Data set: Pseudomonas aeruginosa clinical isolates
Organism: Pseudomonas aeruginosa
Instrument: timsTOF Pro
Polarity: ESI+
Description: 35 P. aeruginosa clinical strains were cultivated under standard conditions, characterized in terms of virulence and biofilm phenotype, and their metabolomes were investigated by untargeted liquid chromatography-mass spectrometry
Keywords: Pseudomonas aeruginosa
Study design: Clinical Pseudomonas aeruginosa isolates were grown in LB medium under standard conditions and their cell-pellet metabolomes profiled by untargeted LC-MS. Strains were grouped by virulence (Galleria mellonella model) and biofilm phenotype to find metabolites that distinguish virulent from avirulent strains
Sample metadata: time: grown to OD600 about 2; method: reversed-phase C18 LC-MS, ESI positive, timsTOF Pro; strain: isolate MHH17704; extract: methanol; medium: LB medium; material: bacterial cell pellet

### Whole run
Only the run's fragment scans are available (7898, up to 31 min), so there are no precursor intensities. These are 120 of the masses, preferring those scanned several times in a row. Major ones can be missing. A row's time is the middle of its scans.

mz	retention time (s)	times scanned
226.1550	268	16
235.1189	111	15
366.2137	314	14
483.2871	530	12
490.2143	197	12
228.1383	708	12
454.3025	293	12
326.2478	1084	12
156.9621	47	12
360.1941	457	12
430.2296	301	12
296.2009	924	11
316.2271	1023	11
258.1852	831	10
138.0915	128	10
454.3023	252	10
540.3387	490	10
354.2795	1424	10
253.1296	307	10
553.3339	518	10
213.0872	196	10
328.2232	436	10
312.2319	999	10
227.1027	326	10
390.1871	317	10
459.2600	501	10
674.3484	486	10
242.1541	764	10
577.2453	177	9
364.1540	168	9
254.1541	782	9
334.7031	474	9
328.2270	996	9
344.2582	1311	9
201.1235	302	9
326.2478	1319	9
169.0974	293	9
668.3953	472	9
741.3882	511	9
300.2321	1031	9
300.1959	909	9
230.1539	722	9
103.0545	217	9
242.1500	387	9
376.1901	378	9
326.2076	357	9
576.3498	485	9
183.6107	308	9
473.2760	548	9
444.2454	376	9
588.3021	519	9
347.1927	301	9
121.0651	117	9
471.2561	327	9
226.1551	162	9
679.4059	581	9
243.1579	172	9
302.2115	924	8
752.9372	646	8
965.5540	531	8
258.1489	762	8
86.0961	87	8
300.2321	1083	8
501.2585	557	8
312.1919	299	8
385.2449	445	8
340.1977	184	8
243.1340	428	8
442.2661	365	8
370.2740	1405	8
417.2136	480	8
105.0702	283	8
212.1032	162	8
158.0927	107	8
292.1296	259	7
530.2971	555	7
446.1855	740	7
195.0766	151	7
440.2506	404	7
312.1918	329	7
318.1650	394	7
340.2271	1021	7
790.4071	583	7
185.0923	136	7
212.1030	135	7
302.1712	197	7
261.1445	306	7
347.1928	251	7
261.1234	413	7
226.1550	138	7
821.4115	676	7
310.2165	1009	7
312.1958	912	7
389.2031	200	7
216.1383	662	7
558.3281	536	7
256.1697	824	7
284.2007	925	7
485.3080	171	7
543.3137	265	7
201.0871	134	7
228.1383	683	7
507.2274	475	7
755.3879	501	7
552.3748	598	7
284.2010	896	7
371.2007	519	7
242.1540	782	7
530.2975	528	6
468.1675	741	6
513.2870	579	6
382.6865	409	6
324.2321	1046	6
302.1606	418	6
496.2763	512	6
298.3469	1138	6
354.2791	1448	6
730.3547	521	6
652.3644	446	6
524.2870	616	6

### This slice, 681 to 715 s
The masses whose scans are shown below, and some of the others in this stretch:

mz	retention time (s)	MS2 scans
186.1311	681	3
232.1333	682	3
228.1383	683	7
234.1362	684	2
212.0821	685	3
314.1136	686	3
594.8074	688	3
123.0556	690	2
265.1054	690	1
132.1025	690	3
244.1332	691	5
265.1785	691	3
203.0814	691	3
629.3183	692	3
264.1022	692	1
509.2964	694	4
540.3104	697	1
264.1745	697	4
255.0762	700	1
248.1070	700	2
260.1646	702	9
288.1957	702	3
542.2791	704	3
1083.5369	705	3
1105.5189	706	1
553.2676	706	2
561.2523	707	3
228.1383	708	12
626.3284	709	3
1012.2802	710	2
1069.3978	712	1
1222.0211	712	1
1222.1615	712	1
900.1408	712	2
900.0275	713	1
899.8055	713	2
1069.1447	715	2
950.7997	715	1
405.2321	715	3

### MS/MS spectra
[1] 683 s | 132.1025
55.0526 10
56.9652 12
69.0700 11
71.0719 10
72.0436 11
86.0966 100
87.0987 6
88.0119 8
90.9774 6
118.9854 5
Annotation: Likely formula C6H13NO2 ([M+H]+, ion C6H14NO2+). This scan alone may not settle the call. (p = 0.77).
Candidates for C6H13NO2 [M+H]+, with the chance of each: Leucine, CC(C)CC(N)C(=O)O: 0.45; Isoleucine, CCC(C)C(N)C(=O)O: 0.09; not listed: 0.46
Peak formulas, by exact mass: m/z 86.0966 C5H12N+ (CH2O2 lost); m/z 72.0436 C3H6NO+ (C3H8O lost); m/z 69.0700 C5H9+ (CH5NO2 lost)

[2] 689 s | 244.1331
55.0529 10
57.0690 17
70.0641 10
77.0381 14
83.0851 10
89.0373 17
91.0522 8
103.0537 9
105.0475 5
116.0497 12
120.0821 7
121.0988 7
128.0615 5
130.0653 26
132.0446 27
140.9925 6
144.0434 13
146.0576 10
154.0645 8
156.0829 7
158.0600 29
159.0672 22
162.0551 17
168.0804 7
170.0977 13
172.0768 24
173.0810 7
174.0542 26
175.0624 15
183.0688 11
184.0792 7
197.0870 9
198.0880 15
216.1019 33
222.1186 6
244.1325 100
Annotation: Likely formula C15H17NO2 ([M+H]+, ion C15H18NO2+). (p = 0.77).
Peak formulas, by exact mass: m/z 244.1325 precursor; m/z 216.1019 C13H14NO2+ (C2H4 lost); m/z 183.0688 C12H9NO+•; m/z 175.0624 C10H9NO2+•; m/z 172.0768 C11H10NO+ (C4H8O lost); m/z 168.0804 C12H10N+ (C3H8O2 lost); m/z 162.0551 C9H8NO2+ (C6H10 lost); m/z 159.0672 C10H9NO+•; m/z 158.0600 C10H8NO+ (C5H10O lost); m/z 154.0645 C11H8N+ (C4H10O2 lost); m/z 132.0446 C8H6NO+; m/z 130.0653 C9H8N+; m/z 128.0615 C10H8+•; m/z 116.0497 C8H6N+; m/z 103.0537 C8H7+; m/z 83.0851 C6H11+; m/z 77.0381 C6H5+; m/z 57.0690 C4H9+

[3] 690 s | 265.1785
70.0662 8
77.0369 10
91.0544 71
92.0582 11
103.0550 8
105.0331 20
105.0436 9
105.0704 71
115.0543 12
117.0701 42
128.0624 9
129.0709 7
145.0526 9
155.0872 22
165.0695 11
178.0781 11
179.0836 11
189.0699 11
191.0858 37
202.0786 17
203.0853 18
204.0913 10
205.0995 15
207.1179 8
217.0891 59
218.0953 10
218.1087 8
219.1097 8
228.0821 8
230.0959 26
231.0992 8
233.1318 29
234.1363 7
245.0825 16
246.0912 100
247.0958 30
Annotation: The ion is C19H22N+. The selected precursor is its M+1 isotope peak.

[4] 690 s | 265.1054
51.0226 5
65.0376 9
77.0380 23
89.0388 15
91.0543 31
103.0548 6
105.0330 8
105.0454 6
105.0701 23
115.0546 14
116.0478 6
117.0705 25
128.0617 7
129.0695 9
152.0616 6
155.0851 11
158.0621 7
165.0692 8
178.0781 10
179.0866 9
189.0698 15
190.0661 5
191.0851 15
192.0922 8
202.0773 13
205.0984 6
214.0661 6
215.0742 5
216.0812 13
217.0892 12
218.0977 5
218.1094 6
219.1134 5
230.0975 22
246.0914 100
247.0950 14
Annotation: Best ion formula, uncertain: C17H14NO2+. The selected precursor is its M+1 isotope peak. (p = 0.66)

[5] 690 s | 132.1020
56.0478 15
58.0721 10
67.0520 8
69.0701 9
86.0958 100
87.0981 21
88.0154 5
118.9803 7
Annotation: Likely Isoleucine, CCC(C)C(N)C(=O)O or a close isomer (C6H13NO2, [M+H]+). (p = 0.78). Class: Carboxylic acids and derivatives. This scan alone may not settle the call.
Peak formulas, by exact mass: m/z 86.0958 C5H12N+ (CH2O2 lost); m/z 69.0701 C5H9+ (CH5NO2 lost)

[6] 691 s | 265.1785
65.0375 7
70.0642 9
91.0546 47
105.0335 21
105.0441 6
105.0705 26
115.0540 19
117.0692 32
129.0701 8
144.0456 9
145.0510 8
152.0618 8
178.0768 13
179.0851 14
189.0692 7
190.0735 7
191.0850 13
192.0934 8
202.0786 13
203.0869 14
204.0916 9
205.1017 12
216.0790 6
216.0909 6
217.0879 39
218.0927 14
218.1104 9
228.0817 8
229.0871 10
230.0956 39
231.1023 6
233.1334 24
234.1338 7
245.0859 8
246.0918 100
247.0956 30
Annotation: The ion is C19H22N+. The selected precursor is its M+1 isotope peak.

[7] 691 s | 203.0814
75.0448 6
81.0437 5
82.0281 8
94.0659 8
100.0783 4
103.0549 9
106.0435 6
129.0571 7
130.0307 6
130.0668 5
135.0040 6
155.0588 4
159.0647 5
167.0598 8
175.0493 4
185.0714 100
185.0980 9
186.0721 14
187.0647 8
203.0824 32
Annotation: Likely Vasicinone, O=c1c2ccccc2nc2n1CCC2O (C11H10N2O2, [M+H]+). (p = 0.81). Class: Diazanaphthalenes. This scan alone may not settle the call.
Candidates for C11H10N2O2 [M+H]+, with the chance of each: Vasicinone, O=c1c2ccccc2nc2n1CCC2O: 0.81; not listed: 0.19
Peak formulas, by exact mass: m/z 203.0824 precursor; m/z 185.0714 C11H9N2O+ (H2O lost); m/z 167.0598 C11H7N2+ (2 H2O lost); m/z 103.0549 C8H7+; m/z 94.0659 C6H8N+; m/z 82.0281 C4H4NO+; m/z 75.0448 C3H7O2+

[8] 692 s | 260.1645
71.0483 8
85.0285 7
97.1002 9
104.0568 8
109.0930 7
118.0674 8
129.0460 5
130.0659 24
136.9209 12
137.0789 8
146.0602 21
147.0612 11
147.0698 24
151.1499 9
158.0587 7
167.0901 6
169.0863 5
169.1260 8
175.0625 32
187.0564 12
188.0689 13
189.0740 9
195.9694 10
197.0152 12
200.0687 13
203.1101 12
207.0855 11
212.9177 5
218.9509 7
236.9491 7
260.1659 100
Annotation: Tentatively 2-heptyl-3-hydroxy-4(1H)-Quinolone, CCCCCCCc1nc2ccccc2c(O)c1O or a related isomer (C16H21NO2, [M+H]+).

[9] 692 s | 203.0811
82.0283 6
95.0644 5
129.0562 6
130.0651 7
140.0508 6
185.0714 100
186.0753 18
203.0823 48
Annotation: Likely Vasicinone, O=c1c2ccccc2nc2n1CCC2O (C11H10N2O2, [M+H]+). (p = 0.81). Class: Diazanaphthalenes. This scan alone may not settle the call.
Candidates for C11H10N2O2 [M+H]+, with the chance of each: Vasicinone, O=c1c2ccccc2nc2n1CCC2O: 0.81; not listed: 0.19
Peak formulas, by exact mass: m/z 203.0823 precursor; m/z 185.0714 C11H9N2O+ (H2O lost); m/z 130.0651 C9H8N+ (C2H3NO2 lost); m/z 82.0283 C4H4NO+

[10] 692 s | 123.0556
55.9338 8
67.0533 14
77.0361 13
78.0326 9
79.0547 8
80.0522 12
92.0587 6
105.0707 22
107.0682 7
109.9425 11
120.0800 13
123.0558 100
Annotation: The ion is C6H7N2O+. This scan alone may not settle the call.

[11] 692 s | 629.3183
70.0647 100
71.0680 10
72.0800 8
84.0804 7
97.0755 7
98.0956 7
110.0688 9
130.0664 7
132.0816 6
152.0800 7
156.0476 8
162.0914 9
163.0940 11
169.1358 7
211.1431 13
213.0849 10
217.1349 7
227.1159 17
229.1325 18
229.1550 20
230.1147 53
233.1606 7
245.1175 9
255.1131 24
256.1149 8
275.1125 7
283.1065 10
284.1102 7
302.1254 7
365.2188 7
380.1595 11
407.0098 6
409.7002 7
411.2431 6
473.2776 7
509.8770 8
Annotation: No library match. No formula scored well. Low-mass fragments fit 84.0804 C5H10N+, 70.0647 C4H8N+.

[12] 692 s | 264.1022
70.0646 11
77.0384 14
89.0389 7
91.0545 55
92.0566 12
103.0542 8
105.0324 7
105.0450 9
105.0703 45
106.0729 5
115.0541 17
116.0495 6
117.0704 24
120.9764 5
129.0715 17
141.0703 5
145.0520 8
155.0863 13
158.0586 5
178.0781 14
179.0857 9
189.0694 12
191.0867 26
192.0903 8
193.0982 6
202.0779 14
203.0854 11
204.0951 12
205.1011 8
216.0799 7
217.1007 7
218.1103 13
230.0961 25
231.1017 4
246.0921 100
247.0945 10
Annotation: Likely formula C17H13NO2 ([M+H]+, ion C17H14NO2+). (p = 0.78).
Peak formulas, by exact mass: m/z 246.0921 C17H12NO+ (H2O lost); m/z 205.1011 C16H13+ (CHNO2 lost); m/z 203.0854 C16H11+ (CH3NO2 lost); m/z 202.0779 C16H10+•; m/z 191.0867 C15H11+ (C2H3NO2 lost); m/z 189.0694 C15H9+ (C2H5NO2 lost); m/z 179.0857 C14H11+ (C3H3NO2 lost); m/z 178.0781 C14H10+•; m/z 155.0863 C12H11+; m/z 141.0703 C11H9+; m/z 117.0704 C9H9+; m/z 116.0495 C8H6N+; m/z 115.0541 C9H7+; m/z 105.0703 C8H9+; m/z 103.0542 C8H7+; m/z 91.0545 C7H7+; m/z 89.0389 C7H5+; m/z 77.0384 C6H5+

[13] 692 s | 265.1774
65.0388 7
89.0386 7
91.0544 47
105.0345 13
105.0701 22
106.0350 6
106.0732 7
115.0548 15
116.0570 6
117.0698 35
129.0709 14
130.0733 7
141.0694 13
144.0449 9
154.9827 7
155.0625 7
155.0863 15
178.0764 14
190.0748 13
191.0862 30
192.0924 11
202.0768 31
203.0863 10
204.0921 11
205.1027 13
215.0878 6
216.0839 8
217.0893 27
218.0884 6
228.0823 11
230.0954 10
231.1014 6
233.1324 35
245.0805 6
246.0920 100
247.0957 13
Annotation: The ion is C19H22N+. The selected precursor is its M+1 isotope peak.

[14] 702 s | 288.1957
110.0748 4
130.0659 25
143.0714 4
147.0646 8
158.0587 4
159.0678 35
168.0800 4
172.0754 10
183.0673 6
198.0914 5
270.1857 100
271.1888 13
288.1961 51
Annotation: The ion is C18H26NO2+. (p = 0.99).
Peak formulas, by exact mass: m/z 288.1961 precursor; m/z 270.1857 C18H24NO+ (H2O lost); m/z 172.0754 C11H10NO+; m/z 159.0678 C10H9NO+•; m/z 130.0659 C9H8N+

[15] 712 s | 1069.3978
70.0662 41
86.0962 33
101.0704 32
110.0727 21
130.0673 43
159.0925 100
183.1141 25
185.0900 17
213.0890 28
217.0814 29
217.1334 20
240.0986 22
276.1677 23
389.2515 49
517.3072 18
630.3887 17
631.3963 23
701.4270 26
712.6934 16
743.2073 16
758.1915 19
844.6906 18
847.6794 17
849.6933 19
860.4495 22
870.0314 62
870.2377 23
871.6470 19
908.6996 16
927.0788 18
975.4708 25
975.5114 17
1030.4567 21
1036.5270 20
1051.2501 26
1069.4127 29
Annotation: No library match. No formula scored well. Low-mass fragments fit 159.0925 C10H11N2+, 86.0962 C5H12N+.

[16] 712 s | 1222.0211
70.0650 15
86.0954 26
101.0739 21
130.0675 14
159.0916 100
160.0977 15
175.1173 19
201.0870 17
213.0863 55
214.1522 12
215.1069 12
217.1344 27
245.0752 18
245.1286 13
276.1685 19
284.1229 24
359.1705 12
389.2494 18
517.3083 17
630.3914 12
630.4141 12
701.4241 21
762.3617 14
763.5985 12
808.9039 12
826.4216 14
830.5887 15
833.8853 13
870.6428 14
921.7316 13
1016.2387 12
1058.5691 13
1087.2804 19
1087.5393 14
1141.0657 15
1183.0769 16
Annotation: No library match. No formula scored well. Low-mass fragments fit 159.0916 C10H11N2+, 70.0650 C4H8N+.

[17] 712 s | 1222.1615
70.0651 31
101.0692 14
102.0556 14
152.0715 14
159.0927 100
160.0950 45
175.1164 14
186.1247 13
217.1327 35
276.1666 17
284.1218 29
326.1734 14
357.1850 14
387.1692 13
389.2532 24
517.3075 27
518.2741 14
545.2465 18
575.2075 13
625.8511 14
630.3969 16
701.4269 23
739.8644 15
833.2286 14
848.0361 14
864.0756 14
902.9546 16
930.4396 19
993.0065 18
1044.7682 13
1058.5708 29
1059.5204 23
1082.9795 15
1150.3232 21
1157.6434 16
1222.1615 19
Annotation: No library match. No formula scored well. Low-mass fragments fit 102.0556 C4H8NO2+, 70.0651 C4H8N+.

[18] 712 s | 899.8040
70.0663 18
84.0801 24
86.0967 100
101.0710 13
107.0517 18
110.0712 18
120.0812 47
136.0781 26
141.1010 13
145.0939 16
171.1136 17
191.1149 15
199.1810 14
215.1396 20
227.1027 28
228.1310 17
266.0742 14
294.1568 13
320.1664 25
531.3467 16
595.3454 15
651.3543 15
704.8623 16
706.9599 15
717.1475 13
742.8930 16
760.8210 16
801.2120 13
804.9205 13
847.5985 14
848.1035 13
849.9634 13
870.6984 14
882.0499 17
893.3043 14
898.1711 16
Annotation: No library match. No formula scored well. Low-mass fragments fit 171.1136 C8H15N2O2+, 120.0812 C8H10N+, 110.0712 C5H8N3+, 101.0710 C4H9N2O+, 86.0967 C5H12N+.

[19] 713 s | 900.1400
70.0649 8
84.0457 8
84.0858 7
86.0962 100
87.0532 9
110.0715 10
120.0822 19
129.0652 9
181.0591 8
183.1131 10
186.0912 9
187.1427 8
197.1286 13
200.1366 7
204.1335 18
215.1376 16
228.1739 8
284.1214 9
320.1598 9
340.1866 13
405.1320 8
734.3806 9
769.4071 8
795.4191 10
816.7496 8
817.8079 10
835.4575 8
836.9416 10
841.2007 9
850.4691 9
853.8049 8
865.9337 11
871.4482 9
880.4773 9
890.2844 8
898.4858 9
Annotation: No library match. No formula scored well. Low-mass fragments fit 110.0715 C5H8N3+, 86.0962 C5H12N+, 70.0649 C4H8N+.

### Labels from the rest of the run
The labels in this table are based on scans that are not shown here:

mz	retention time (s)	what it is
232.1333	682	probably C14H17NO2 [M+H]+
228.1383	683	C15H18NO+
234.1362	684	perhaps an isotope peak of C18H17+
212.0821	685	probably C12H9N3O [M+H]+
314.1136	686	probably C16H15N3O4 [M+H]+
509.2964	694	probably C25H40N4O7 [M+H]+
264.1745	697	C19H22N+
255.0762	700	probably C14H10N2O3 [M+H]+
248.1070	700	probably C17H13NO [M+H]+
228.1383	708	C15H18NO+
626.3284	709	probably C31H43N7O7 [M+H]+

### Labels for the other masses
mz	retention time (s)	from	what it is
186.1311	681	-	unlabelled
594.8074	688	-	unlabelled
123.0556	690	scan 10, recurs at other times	probably C6H7N2O+ (perhaps background, or a peak's tail)
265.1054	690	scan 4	perhaps an isotope peak of C17H14NO2+
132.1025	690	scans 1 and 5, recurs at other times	likely Isoleucine or an isomer, C6H13NO2 [M+H]+ (perhaps background, or a peak's tail)
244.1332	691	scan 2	probably C15H17NO2 [M+H]+
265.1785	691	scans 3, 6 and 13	perhaps an isotope peak of C19H22N+
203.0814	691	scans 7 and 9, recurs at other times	likely Vasicinone, C11H10N2O2 [M+H]+ (perhaps background, or a peak's tail)
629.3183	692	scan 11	unlabelled
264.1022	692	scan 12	probably C17H13NO2 [M+H]+
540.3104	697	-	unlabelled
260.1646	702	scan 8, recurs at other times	tentatively 2-heptyl-3-hydroxy-4(1H)-Quinolone or an isomer, C16H21NO2 [M+H]+ (perhaps background, or a peak's tail)
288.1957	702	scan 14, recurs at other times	C18H26NO2+ (perhaps background, or a peak's tail)
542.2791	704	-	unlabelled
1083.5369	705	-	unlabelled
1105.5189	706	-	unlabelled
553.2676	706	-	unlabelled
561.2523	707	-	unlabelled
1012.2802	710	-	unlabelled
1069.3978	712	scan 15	unlabelled
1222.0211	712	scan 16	unlabelled
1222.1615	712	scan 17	unlabelled
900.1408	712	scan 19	unlabelled
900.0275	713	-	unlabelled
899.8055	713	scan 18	unlabelled
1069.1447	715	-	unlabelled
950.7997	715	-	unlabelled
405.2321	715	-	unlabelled